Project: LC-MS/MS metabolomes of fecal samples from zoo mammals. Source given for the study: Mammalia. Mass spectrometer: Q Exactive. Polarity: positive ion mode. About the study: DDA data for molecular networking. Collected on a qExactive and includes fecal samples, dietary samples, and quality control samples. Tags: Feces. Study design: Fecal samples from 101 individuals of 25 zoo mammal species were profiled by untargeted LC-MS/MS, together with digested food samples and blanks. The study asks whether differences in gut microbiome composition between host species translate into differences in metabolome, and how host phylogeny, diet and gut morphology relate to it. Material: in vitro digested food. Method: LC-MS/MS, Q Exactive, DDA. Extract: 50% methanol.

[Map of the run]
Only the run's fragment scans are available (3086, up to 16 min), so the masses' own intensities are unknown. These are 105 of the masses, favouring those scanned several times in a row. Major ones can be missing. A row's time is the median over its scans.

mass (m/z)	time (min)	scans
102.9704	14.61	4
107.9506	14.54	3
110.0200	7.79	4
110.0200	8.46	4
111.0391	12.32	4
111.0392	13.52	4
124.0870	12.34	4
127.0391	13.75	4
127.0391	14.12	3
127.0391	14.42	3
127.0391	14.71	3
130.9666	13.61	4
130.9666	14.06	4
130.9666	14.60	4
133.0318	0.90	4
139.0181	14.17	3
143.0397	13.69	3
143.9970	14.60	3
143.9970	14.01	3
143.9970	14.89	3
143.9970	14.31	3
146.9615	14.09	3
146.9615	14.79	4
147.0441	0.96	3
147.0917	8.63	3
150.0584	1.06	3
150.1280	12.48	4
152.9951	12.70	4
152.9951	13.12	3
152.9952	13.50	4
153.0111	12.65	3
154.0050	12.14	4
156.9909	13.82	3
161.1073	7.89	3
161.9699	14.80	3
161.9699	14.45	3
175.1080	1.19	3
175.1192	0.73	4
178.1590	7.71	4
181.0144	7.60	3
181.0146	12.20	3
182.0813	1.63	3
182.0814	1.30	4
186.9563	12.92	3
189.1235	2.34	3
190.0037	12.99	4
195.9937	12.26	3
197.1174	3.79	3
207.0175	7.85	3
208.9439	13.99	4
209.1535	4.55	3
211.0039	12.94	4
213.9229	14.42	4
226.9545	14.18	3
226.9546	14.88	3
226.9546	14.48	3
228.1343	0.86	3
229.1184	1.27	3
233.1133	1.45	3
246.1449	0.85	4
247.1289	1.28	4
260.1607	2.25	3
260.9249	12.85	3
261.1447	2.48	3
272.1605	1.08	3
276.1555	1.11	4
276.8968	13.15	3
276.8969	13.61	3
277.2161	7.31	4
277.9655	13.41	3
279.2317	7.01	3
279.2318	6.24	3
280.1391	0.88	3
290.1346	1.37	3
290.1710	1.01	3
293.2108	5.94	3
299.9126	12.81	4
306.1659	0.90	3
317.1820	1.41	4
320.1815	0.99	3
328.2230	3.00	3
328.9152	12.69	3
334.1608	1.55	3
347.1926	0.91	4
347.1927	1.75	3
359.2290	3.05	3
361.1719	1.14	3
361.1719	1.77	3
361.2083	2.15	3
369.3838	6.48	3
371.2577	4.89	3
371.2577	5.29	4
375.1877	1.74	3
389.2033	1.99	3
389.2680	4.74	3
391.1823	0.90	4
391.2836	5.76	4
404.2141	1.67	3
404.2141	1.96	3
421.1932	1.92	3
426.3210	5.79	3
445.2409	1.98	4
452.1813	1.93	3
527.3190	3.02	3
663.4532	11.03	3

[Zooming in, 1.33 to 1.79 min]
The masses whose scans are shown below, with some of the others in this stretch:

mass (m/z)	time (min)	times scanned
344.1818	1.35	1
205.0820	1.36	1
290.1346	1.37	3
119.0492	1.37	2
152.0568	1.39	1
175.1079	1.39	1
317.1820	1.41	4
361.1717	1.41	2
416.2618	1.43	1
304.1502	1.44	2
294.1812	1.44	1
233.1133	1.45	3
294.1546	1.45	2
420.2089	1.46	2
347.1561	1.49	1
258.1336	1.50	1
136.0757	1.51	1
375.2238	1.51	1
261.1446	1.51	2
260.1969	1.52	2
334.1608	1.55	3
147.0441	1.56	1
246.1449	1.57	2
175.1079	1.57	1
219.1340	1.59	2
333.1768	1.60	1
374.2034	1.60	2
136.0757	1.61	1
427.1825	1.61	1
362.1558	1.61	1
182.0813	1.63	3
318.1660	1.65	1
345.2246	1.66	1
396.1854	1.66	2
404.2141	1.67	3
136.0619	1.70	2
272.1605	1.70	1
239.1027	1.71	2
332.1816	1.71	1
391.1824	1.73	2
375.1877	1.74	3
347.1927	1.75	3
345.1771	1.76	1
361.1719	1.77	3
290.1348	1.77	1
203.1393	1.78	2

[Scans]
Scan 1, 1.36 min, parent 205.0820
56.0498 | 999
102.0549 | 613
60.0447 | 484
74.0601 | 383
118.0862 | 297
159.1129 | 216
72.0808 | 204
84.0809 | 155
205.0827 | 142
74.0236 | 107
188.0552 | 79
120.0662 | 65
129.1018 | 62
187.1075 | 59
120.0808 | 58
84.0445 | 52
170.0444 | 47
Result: Ion C7H13N2O5+, likely [M+H]+ of C7H12N2O5; structure open.
Peaks:
  m/z 56.0498 C3H6N+
  m/z 60.0447 C2H6NO+
  m/z 72.0808 C4H10N+
  m/z 74.0236 C2H4NO2+
  m/z 74.0601 C3H8NO+
  m/z 84.0445 C4H6NO+
  m/z 84.0809 C5H10N+
  m/z 102.0549 C4H8NO2+
  m/z 118.0862 C5H12NO2+ loss of C2HNO3
  m/z 120.0662 C4H10NO3+ loss of C3H3NO2
  m/z 170.0444 C7H8NO4+ loss of H2O + NH3
  m/z 188.0552 C7H10NO5+ loss of NH3
  m/z 205.0827 C7H13N2O5+ (precursor)

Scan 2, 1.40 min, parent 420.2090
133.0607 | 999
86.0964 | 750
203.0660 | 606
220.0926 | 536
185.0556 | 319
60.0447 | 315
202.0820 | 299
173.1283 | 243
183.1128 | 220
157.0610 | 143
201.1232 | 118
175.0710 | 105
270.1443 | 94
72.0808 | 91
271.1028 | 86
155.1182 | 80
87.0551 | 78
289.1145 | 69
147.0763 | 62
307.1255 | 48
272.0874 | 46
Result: Ion C16H30N5O8+, likely [M+H]+ of C16H29N5O8; structure open. Class: Polypeptides.
Chance of each structure for C16H29N5O8 [M+H]+:
  CC(C)CC(N)C(=O)NC(CO)C(=O)NC(CO)C(=O)NC(CC(N)=O)C(=O)O (in silico) (0.15)
  CCC(C)C(N)C(=O)NC(CO)C(=O)NC(CO)C(=O)NC(CC(N)=O)C(=O)O (in silico) (0.03)
  something else (0.82)
Peaks:
  m/z 60.0447 C2H6NO+
  m/z 72.0808 C4H10N+
  m/z 86.0964 C5H12N+
  m/z 87.0551 C3H7N2O+
  m/z 133.0607 C4H9N2O3+
  m/z 147.0763 C5H11N2O3+
  m/z 155.1182 C8H15N2O+
  m/z 157.0610 C6H9N2O3+
  m/z 173.1283 C8H17N2O2+
  m/z 175.0710 C6H11N2O4+
  m/z 183.1128 C9H15N2O2+
  m/z 185.0556 C7H9N2O4+
  m/z 201.1232 C9H17N2O3+
  m/z 202.0820 C7H12N3O4+
  m/z 203.0660 C7H11N2O5+
  m/z 220.0926 C7H14N3O5+
  m/z 270.1443 C12H20N3O4+
  m/z 271.1028 C10H15N4O5+
  m/z 272.0874 C10H14N3O6+
  m/z 289.1145 C10H17N4O6+
  m/z 307.1255 C10H19N4O7+

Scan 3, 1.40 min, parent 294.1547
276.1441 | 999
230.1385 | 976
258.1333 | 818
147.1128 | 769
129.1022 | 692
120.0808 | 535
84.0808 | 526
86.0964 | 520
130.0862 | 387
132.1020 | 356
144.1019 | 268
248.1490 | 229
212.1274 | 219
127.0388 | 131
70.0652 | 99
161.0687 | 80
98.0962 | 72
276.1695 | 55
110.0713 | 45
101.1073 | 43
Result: Ion C12H24NO7+, likely [M+H]+ of C12H23NO7; structure open.
Chance of each structure for C12H23NO7 [M+H]+:
  CC(C)(C)C(N)C(=O)OCC(=O)C(O)C(O)C(O)CO (0.07)
  CC(C)CC(NCC(=O)C(O)C(O)C(O)CO)C(=O)O (0.06)
  something else (0.87)
Peaks:
  m/z 70.0652 C4H8N+
  m/z 84.0808 C5H10N+
  m/z 86.0964 C5H12N+
  m/z 98.0962 C6H12N+
  m/z 120.0808 C8H10N+
  m/z 127.0388 C6H7O3+
  m/z 130.0862 C6H12NO2+
  m/z 132.1020 C6H14NO2+
  m/z 144.1019 C7H14NO2+
  m/z 212.1274 C11H18NO3+
  m/z 230.1385 C11H20NO4+ loss of CH2O2 + H2O
  m/z 248.1490 C11H22NO5+ loss of CH2O2
  m/z 258.1333 C12H20NO5+ loss of 2 H2O
  m/z 276.1441 C12H22NO6+ loss of H2O

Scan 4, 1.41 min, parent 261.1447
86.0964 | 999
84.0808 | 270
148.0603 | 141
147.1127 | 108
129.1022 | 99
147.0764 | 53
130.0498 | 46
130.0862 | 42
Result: [M+H]+, C11H20N2O5, CC(C)CC(N)C(=O)NC(CCC(=O)O)C(=O)O, Leu-Glu [level 2] A positional isomer or stereoisomer could give the same spectrum.
Peaks:
  m/z 84.0808 C5H10N+
  m/z 86.0964 C5H12N+
  m/z 129.1022 C6H13N2O+
  m/z 130.0498 C5H8NO3+
  m/z 130.0862 C6H12NO2+
  m/z 147.0764 C5H11N2O3+
  m/z 147.1127 C6H15N2O2+
  m/z 148.0603 C5H10NO4+

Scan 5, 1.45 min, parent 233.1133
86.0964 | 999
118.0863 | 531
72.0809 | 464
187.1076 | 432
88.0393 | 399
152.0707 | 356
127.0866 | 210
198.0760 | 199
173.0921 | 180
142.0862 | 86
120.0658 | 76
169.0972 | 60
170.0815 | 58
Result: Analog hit: aspartylleucine | CC(C)CC(NC(=O)C(N)CC(=O)O)C(=O)O | [M+H]+ | delta -14.0157 | -CH2. Formula C9H16N2O5, [M+H]+. Suggests one CH2 fewer (demethylated form or lower homolog). The scaffold is a hypothesis.
Peaks:
  m/z 72.0809 C4H10N+
  m/z 86.0964 C5H12N+
  m/z 88.0393 C3H6NO2+
  m/z 118.0863 C5H12NO2+
  m/z 127.0866 C6H11N2O+
  m/z 142.0862 C7H12NO2+ loss of C2H5NO3
  m/z 152.0707 C8H10NO2+
  m/z 169.0972 C8H13N2O2+ loss of CH2O2 + H2O
  m/z 170.0815 C8H12NO3+ loss of CH5NO2
  m/z 173.0921 C7H13N2O3+ loss of C2H4O2
  m/z 187.1076 C8H15N2O3+ loss of CH2O2
  m/z 198.0760 C9H12NO4+ loss of H2O + NH3

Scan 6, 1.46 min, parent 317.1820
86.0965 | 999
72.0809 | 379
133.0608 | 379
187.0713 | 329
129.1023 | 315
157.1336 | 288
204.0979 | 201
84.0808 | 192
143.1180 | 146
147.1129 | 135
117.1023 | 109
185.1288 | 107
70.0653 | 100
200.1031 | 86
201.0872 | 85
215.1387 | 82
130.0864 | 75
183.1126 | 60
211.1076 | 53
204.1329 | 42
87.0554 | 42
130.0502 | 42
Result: Ion C13H25N4O5+, likely [M+H]+ of C13H24N4O5; structure open.
Peaks:
  m/z 70.0653 C4H8N+
  m/z 72.0809 C4H10N+
  m/z 84.0808 C5H10N+
  m/z 86.0965 C5H12N+
  m/z 87.0554 C3H7N2O+
  m/z 117.1023 C5H13N2O+
  m/z 129.1023 C6H13N2O+
  m/z 130.0502 C5H8NO3+
  m/z 130.0864 C6H12NO2+
  m/z 133.0608 C4H9N2O3+
  m/z 143.1180 C7H15N2O+
  m/z 147.1129 C6H15N2O2+
  m/z 157.1336 C8H17N2O+
  m/z 183.1126 C9H15N2O2+
  m/z 185.1288 C9H17N2O2+
  m/z 187.0713 C7H11N2O4+
  m/z 200.1031 C8H14N3O3+
  m/z 201.0872 C8H13N2O4+
  m/z 204.0979 C7H14N3O4+
  m/z 211.1076 C10H15N2O3+
  m/z 215.1387 C10H19N2O3+

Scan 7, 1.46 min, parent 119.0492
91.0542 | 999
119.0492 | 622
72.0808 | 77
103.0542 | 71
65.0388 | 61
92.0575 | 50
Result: The ion is C8H7O+. Possibly formed in the source.
Peaks:
  m/z 65.0388 C5H5+ loss of C3H2O
  m/z 91.0542 C7H7+ loss of CO
  m/z 119.0492 C8H7O+ (precursor)

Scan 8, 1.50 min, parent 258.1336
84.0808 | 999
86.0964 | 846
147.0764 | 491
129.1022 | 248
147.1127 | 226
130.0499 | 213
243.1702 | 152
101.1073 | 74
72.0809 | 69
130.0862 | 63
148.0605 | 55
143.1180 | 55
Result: Elutes with scan 3, and the two masses fit one molecule, C12H23NO7, as [M+H]+ there and [M+H-2H2O]+ here. The ion is then C12H20NO5+.
Peaks:
  m/z 72.0809 C4H10N+
  m/z 84.0808 C5H10N+
  m/z 86.0964 C5H12N+
  m/z 130.0499 C5H8NO3+
  m/z 130.0862 C6H12NO2+
  m/z 148.0605 C5H10NO4+

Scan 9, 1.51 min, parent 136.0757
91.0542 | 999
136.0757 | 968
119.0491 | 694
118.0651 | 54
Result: The ion is C8H10NO+. Possibly formed in the source.
Peaks:
  m/z 91.0542 C7H7+ loss of CH3NO
  m/z 118.0651 C8H8N+ loss of H2O
  m/z 119.0491 C8H7O+ loss of NH3
  m/z 136.0757 C8H10NO+ (precursor)

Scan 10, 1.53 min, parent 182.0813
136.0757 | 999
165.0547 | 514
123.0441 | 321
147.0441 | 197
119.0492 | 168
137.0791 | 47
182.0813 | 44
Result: [M+H]+ of Tyrosine (C9H11NO3); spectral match. NC(Cc1ccc(O)cc1)C(=O)O.
Peaks:
  m/z 119.0492 C8H7O+ loss of CH5NO2
  m/z 123.0441 C7H7O2+ loss of C2H5NO
  m/z 136.0757 C8H10NO+ loss of CH2O2
  m/z 147.0441 C9H7O2+ loss of H2O + NH3
  m/z 165.0547 C9H9O3+ loss of NH3
  m/z 182.0813 C9H12NO3+ (precursor)

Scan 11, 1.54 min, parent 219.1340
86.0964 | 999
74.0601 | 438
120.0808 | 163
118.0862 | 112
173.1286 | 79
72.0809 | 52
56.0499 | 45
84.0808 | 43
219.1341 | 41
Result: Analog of Thr-Ile (CCC(C)C(NC(=O)C(N)C(C)O)C(=O)O); mass difference -14.0157, -CH2. Likely C9H18N2O4, observed as [M+H]+. Suggests one CH2 fewer (demethylated form or lower homolog). The scaffold is a hypothesis.
Peaks:
  m/z 56.0499 C3H6N+
  m/z 72.0809 C4H10N+
  m/z 74.0601 C3H8NO+
  m/z 84.0808 C5H10N+
  m/z 86.0964 C5H12N+
  m/z 118.0862 C5H12NO2+
  m/z 120.0808 C8H10N+
  m/z 173.1286 C8H17N2O2+ loss of CH2O2
  m/z 219.1341 C9H19N2O4+ (precursor)

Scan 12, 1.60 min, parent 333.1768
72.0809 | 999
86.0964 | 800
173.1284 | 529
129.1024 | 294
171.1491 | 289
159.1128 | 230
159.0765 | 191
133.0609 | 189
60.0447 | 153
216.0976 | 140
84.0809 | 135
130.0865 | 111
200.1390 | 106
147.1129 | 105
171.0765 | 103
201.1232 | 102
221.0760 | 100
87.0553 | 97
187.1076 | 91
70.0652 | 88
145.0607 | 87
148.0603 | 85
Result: Ion C13H25N4O6+, likely [M+H]+ of C13H24N4O6; structure open.
Peaks:
  m/z 60.0447 C2H6NO+
  m/z 70.0652 C4H8N+
  m/z 72.0809 C4H10N+
  m/z 84.0809 C5H10N+
  m/z 86.0964 C5H12N+
  m/z 87.0553 C3H7N2O+
  m/z 129.1024 C6H13N2O+
  m/z 130.0865 C6H12NO2+
  m/z 133.0609 C4H9N2O3+
  m/z 145.0607 C5H9N2O3+
  m/z 147.1129 C6H15N2O2+
  m/z 148.0603 C5H10NO4+
  m/z 159.0765 C6H11N2O3+
  m/z 159.1128 C7H15N2O2+
  m/z 171.0765 C7H11N2O3+
  m/z 171.1491 C9H19N2O+
  m/z 173.1284 C8H17N2O2+
  m/z 187.1076 C8H15N2O3+
  m/z 200.1390 C9H18N3O2+
  m/z 201.1232 C9H17N2O3+
  m/z 216.0976 C8H14N3O4+
  m/z 221.0760 C7H13N2O6+

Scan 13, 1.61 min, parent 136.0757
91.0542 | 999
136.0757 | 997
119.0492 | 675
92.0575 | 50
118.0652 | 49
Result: The ion is C8H10NO+. Possibly formed in the source.
Peaks:
  m/z 91.0542 C7H7+ loss of CH3NO
  m/z 118.0652 C8H8N+ loss of H2O
  m/z 119.0492 C8H7O+ loss of NH3
  m/z 136.0757 C8H10NO+ (precursor)

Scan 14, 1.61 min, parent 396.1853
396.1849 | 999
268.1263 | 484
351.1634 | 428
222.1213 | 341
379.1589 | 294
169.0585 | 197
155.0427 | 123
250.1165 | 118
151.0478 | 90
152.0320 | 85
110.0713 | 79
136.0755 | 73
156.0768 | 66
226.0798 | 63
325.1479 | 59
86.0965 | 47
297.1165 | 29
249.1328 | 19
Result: Ion C15H27N5NaO6+, likely [M+Na]+ of C15H27N5O6; structure open.
Peaks:
  m/z 86.0965 C5H12N+
  m/z 110.0713 C5H8N3+
  m/z 136.0755 C8H10NO+
  m/z 151.0478 C5H8N2NaO2+
  m/z 152.0320 C5H7NNaO3+
  m/z 155.0427 C4H8N2NaO3+
  m/z 156.0768 C6H10N3O2+
  m/z 169.0585 C5H10N2NaO3+
  m/z 222.1213 C9H17N3NaO2+
  m/z 226.0798 C7H13N3NaO4+
  m/z 250.1165 C10H17N3NaO3+
  m/z 268.1263 C10H19N3NaO4+
  m/z 297.1165 C10H18N4NaO5+ loss of C5H9NO
  m/z 325.1479 C12H22N4NaO5+ loss of C3H5NO
  m/z 351.1634 C14H24N4NaO5+ loss of CH3NO
  m/z 379.1589 C15H24N4NaO6+ loss of NH3
  m/z 396.1849 C15H27N5NaO6+ (precursor)

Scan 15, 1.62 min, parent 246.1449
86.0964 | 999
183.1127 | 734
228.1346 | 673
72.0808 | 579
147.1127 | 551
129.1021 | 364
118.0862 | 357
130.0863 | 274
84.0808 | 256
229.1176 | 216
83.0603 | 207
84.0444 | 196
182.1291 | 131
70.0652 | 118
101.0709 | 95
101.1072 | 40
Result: Ion C10H20N3O4+, likely [M+H]+ of C10H19N3O4; structure open.
Peaks:
  m/z 70.0652 C4H8N+
  m/z 72.0808 C4H10N+
  m/z 83.0603 C4H7N2+
  m/z 84.0444 C4H6NO+
  m/z 84.0808 C5H10N+
  m/z 86.0964 C5H12N+
  m/z 101.0709 C4H9N2O+
  m/z 101.1072 C5H13N2+
  m/z 118.0862 C5H12NO2+
  m/z 129.1021 C6H13N2O+
  m/z 130.0863 C6H12NO2+
  m/z 147.1127 C6H15N2O2+ loss of C4H5NO2
  m/z 182.1291 C9H16N3O+ loss of CH2O2 + H2O
  m/z 183.1127 C9H15N2O2+ loss of CH5NO2
  m/z 228.1346 C10H18N3O3+ loss of H2O
  m/z 229.1176 C10H17N2O4+ loss of NH3

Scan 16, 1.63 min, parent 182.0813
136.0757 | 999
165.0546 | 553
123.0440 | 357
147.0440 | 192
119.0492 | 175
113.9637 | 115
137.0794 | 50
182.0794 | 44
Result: Neutral formula C9H11NO3 ([M+H]+); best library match Tyrosine, SMILES NC(Cc1ccc(O)cc1)C(=O)O.
Peaks:
  m/z 119.0492 C8H7O+ loss of CH5NO2
  m/z 123.0440 C7H7O2+ loss of C2H5NO
  m/z 136.0757 C8H10NO+ loss of CH2O2
  m/z 147.0440 C9H7O2+ loss of H2O + NH3
  m/z 165.0546 C9H9O3+ loss of NH3
  m/z 182.0794 C9H12NO3+ (precursor)

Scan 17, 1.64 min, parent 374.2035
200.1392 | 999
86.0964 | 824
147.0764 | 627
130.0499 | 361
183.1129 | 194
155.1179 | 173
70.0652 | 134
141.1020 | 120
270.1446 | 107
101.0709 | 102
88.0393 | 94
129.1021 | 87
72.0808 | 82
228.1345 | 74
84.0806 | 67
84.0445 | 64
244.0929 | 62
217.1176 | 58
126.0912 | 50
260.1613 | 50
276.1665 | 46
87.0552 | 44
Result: Comes out with scan 14, and together they fit one molecule, C15H27N5O6, as [M+Na]+ there and [M+H]+ here. So this ion is probably C15H28N5O6+.
Chance of each structure for C15H27N5O6 [M+H]+:
  Asn-Leu-Gln, CC(C)CC(NC(=O)C(N)CC(N)=O)C(=O)NC(CCC(N)=O)C(=O)O (0.05)
  Asn-Ile-Gln, CCC(C)C(NC(=O)C(N)CC(N)=O)C(=O)NC(CCC(N)=O)C(=O)O (0.05)
  something else (0.90)
Peaks:
  m/z 70.0652 C4H8N+
  m/z 72.0808 C4H10N+
  m/z 84.0445 C4H6NO+
  m/z 84.0806 C5H10N+
  m/z 86.0964 C5H12N+
  m/z 87.0552 C3H7N2O+
  m/z 88.0393 C3H6NO2+
  m/z 101.0709 C4H9N2O+
  m/z 126.0912 C7H12NO+
  m/z 129.1021 C6H13N2O+
  m/z 130.0499 C5H8NO3+
  m/z 141.1020 C7H13N2O+
  m/z 147.0764 C5H11N2O3+
  m/z 155.1179 C8H15N2O+
  m/z 183.1129 C9H15N2O2+
  m/z 200.1392 C9H18N3O2+
  m/z 217.1176 C9H17N2O4+
  m/z 228.1345 C10H18N3O3+
  m/z 244.0929 C9H14N3O5+
  m/z 260.1613 C11H22N3O4+
  m/z 270.1446 C12H20N3O4+
  m/z 276.1665 C10H22N5O4+ loss of C5H6O2

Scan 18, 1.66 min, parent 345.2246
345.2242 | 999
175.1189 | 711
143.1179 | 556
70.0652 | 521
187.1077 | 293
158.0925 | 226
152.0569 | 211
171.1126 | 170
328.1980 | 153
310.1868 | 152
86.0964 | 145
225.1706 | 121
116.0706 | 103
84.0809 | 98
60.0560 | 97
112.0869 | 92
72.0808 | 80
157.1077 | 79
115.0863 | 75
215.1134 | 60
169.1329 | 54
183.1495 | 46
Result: Level 3: related to the [M+H]+ ion of isoleucylarginine, CCC(C)C(N)C(=O)NC(CCCN=C(N)N)C(=O)O, with +C2H3NO (+57.0215 Da). That gives C14H28N6O4 ([M+H]+). The scaffold is a hypothesis.
Peaks:
  m/z 70.0652 C4H8N+
  m/z 72.0808 C4H10N+
  m/z 84.0809 C5H10N+
  m/z 86.0964 C5H12N+
  m/z 112.0869 C5H10N3+
  m/z 115.0863 C5H11N2O+
  m/z 116.0706 C5H10NO2+
  m/z 143.1179 C7H15N2O+
  m/z 157.1077 C6H13N4O+
  m/z 158.0925 C6H12N3O2+
  m/z 175.1189 C6H15N4O2+
  m/z 183.1495 C10H19N2O+
  m/z 187.1077 C8H15N2O3+
  m/z 215.1134 C8H15N4O3+
  m/z 225.1706 C11H21N4O+
  m/z 310.1868 C14H24N5O3+ loss of H2O + NH3
  m/z 345.2242 C14H29N6O4+ (precursor)

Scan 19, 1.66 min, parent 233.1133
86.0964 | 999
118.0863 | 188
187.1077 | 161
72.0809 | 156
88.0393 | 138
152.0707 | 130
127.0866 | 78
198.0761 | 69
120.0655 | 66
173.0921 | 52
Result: Ion C9H17N2O5+, likely [M+H]+ of C9H16N2O5; structure open. Class: Carboxylic acids and derivatives.
Chance of each structure for C9H16N2O5 [M+H]+:
  Aspartyl-Valine, CC(C)C(NC(=O)C(N)CC(=O)O)C(=O)O (0.18)
  something else (0.82)
Peaks:
  m/z 72.0809 C4H10N+
  m/z 86.0964 C5H12N+
  m/z 88.0393 C3H6NO2+
  m/z 118.0863 C5H12NO2+
  m/z 120.0655 C4H10NO3+
  m/z 127.0866 C6H11N2O+
  m/z 152.0707 C8H10NO2+
  m/z 173.0921 C7H13N2O3+ loss of C2H4O2
  m/z 187.1077 C8H15N2O3+ loss of CH2O2
  m/z 198.0761 C9H12NO4+ loss of H2O + NH3

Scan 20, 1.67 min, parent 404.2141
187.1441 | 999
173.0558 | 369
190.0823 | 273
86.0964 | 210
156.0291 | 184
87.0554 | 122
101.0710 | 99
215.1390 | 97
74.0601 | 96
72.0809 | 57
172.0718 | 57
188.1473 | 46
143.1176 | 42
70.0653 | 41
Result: Ion C16H30N5O7+, likely [M+H]+ of C16H29N5O7; structure open. Class: Polypeptides.
Chance of each structure for C16H29N5O7 [M+H]+:
  CC(C)CC(NC(=O)C(N)C(C)O)C(=O)NC(CC(N)=O)C(=O)NCC(=O)O (in silico) (0.08)
  CCC(C)C(NC(=O)C(N)C(C)O)C(=O)NC(CC(N)=O)C(=O)NCC(=O)O (in silico) (0.04)
  something else (0.88)
Peaks:
  m/z 70.0653 C4H8N+
  m/z 72.0809 C4H10N+
  m/z 74.0601 C3H8NO+
  m/z 86.0964 C5H12N+
  m/z 87.0554 C3H7N2O+
  m/z 101.0710 C4H9N2O+
  m/z 143.1176 C7H15N2O+
  m/z 156.0291 C6H6NO4+
  m/z 172.0718 C6H10N3O3+
  m/z 173.0558 C6H9N2O4+
  m/z 187.1441 C9H19N2O2+
  m/z 190.0823 C6H12N3O4+
  m/z 215.1390 C10H19N2O3+

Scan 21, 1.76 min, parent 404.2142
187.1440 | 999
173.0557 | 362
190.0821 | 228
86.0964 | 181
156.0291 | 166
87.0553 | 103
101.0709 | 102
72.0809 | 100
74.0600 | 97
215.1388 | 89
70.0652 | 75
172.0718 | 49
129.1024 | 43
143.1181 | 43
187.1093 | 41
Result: Ion C16H30N5O7+, likely [M+H]+ of C16H29N5O7; structure open.
Chance of each structure for C16H29N5O7 [M+H]+:
  CC(C)CC(NC(=O)C(N)C(C)O)C(=O)NC(CC(N)=O)C(=O)NCC(=O)O (in silico) (0.08)
  CCC(C)C(NC(=O)C(N)C(C)O)C(=O)NC(CC(N)=O)C(=O)NCC(=O)O (in silico) (0.04)
  something else (0.88)
Peaks:
  m/z 70.0652 C4H8N+
  m/z 72.0809 C4H10N+
  m/z 74.0600 C3H8NO+
  m/z 86.0964 C5H12N+
  m/z 87.0553 C3H7N2O+
  m/z 101.0709 C4H9N2O+
  m/z 129.1024 C6H13N2O+
  m/z 143.1181 C7H15N2O+
  m/z 156.0291 C6H6NO4+
  m/z 172.0718 C6H10N3O3+
  m/z 173.0557 C6H9N2O4+
  m/z 187.1440 C9H19N2O2+
  m/z 190.0821 C6H12N3O4+
  m/z 215.1388 C10H19N2O3+

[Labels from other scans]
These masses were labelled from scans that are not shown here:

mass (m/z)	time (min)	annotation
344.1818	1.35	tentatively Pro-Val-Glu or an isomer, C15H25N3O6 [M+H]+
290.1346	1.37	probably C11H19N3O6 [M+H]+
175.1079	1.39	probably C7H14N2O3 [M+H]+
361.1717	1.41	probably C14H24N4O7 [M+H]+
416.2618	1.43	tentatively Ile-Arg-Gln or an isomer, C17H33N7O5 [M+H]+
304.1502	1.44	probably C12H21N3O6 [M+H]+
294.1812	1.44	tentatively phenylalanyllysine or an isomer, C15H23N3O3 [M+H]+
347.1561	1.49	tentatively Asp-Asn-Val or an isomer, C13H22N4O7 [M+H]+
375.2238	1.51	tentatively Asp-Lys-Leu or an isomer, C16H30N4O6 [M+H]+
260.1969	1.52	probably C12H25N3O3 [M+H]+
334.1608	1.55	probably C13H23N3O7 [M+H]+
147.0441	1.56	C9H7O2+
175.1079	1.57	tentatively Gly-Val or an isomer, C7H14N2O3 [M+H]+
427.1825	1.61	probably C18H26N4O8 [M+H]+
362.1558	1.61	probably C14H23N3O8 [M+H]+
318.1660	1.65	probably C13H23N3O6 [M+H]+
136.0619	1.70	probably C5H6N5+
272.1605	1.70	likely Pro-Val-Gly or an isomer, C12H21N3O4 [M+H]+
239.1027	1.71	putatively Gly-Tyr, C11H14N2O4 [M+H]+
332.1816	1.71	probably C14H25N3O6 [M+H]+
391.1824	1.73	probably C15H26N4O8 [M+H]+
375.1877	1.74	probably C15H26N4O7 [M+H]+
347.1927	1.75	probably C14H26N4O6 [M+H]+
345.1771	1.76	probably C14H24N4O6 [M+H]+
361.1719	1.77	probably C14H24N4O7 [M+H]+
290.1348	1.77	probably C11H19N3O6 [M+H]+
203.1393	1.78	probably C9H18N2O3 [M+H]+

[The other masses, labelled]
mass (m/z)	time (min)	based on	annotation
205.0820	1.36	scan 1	probably C7H12N2O5 [M+H]+
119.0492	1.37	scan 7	C8H7O+
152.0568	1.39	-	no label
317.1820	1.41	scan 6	probably C13H24N4O5 [M+H]+
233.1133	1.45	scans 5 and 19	probably C9H16N2O5 [M+H]+
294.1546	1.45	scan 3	probably C12H23NO7 [M+H]+
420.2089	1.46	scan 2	probably C16H29N5O8 [M+H]+
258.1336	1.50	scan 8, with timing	probably [M+H-2H2O]+ of the molecule that gives 294.1546 (C12H23NO7)
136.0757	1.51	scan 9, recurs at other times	C8H10NO+ (perhaps background, or a peak's tail)
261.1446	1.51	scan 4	putatively Leu-Glu or an isomer, C11H20N2O5 [M+H]+
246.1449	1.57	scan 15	probably C10H19N3O4 [M+H]+
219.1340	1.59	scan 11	probably C9H18N2O4 [M+H]+
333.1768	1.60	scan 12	probably C13H24N4O6 [M+H]+
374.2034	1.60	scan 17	probably C15H27N5O6 [M+H]+
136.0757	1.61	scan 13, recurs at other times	C8H10NO+ (perhaps background, or a peak's tail)
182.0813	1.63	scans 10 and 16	putatively Tyrosine, C9H11NO3 [M+H]+
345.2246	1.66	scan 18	probably C14H28N6O4 [M+H]+
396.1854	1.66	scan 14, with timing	probably [M+Na]+ of the molecule that gives 374.2034 (C15H27N5O6)
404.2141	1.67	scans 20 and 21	probably C16H29N5O7 [M+H]+

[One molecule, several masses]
- At 1.45 min, 2 masses probably come from one molecule, C12H23NO7: 294.1546 [M+H]+ and 258.1336 [M+H-2H2O]+.
- At 1.60 min, 2 masses probably come from one molecule, C15H27N5O6: 374.2034 [M+H]+ and 396.1854 [M+Na]+.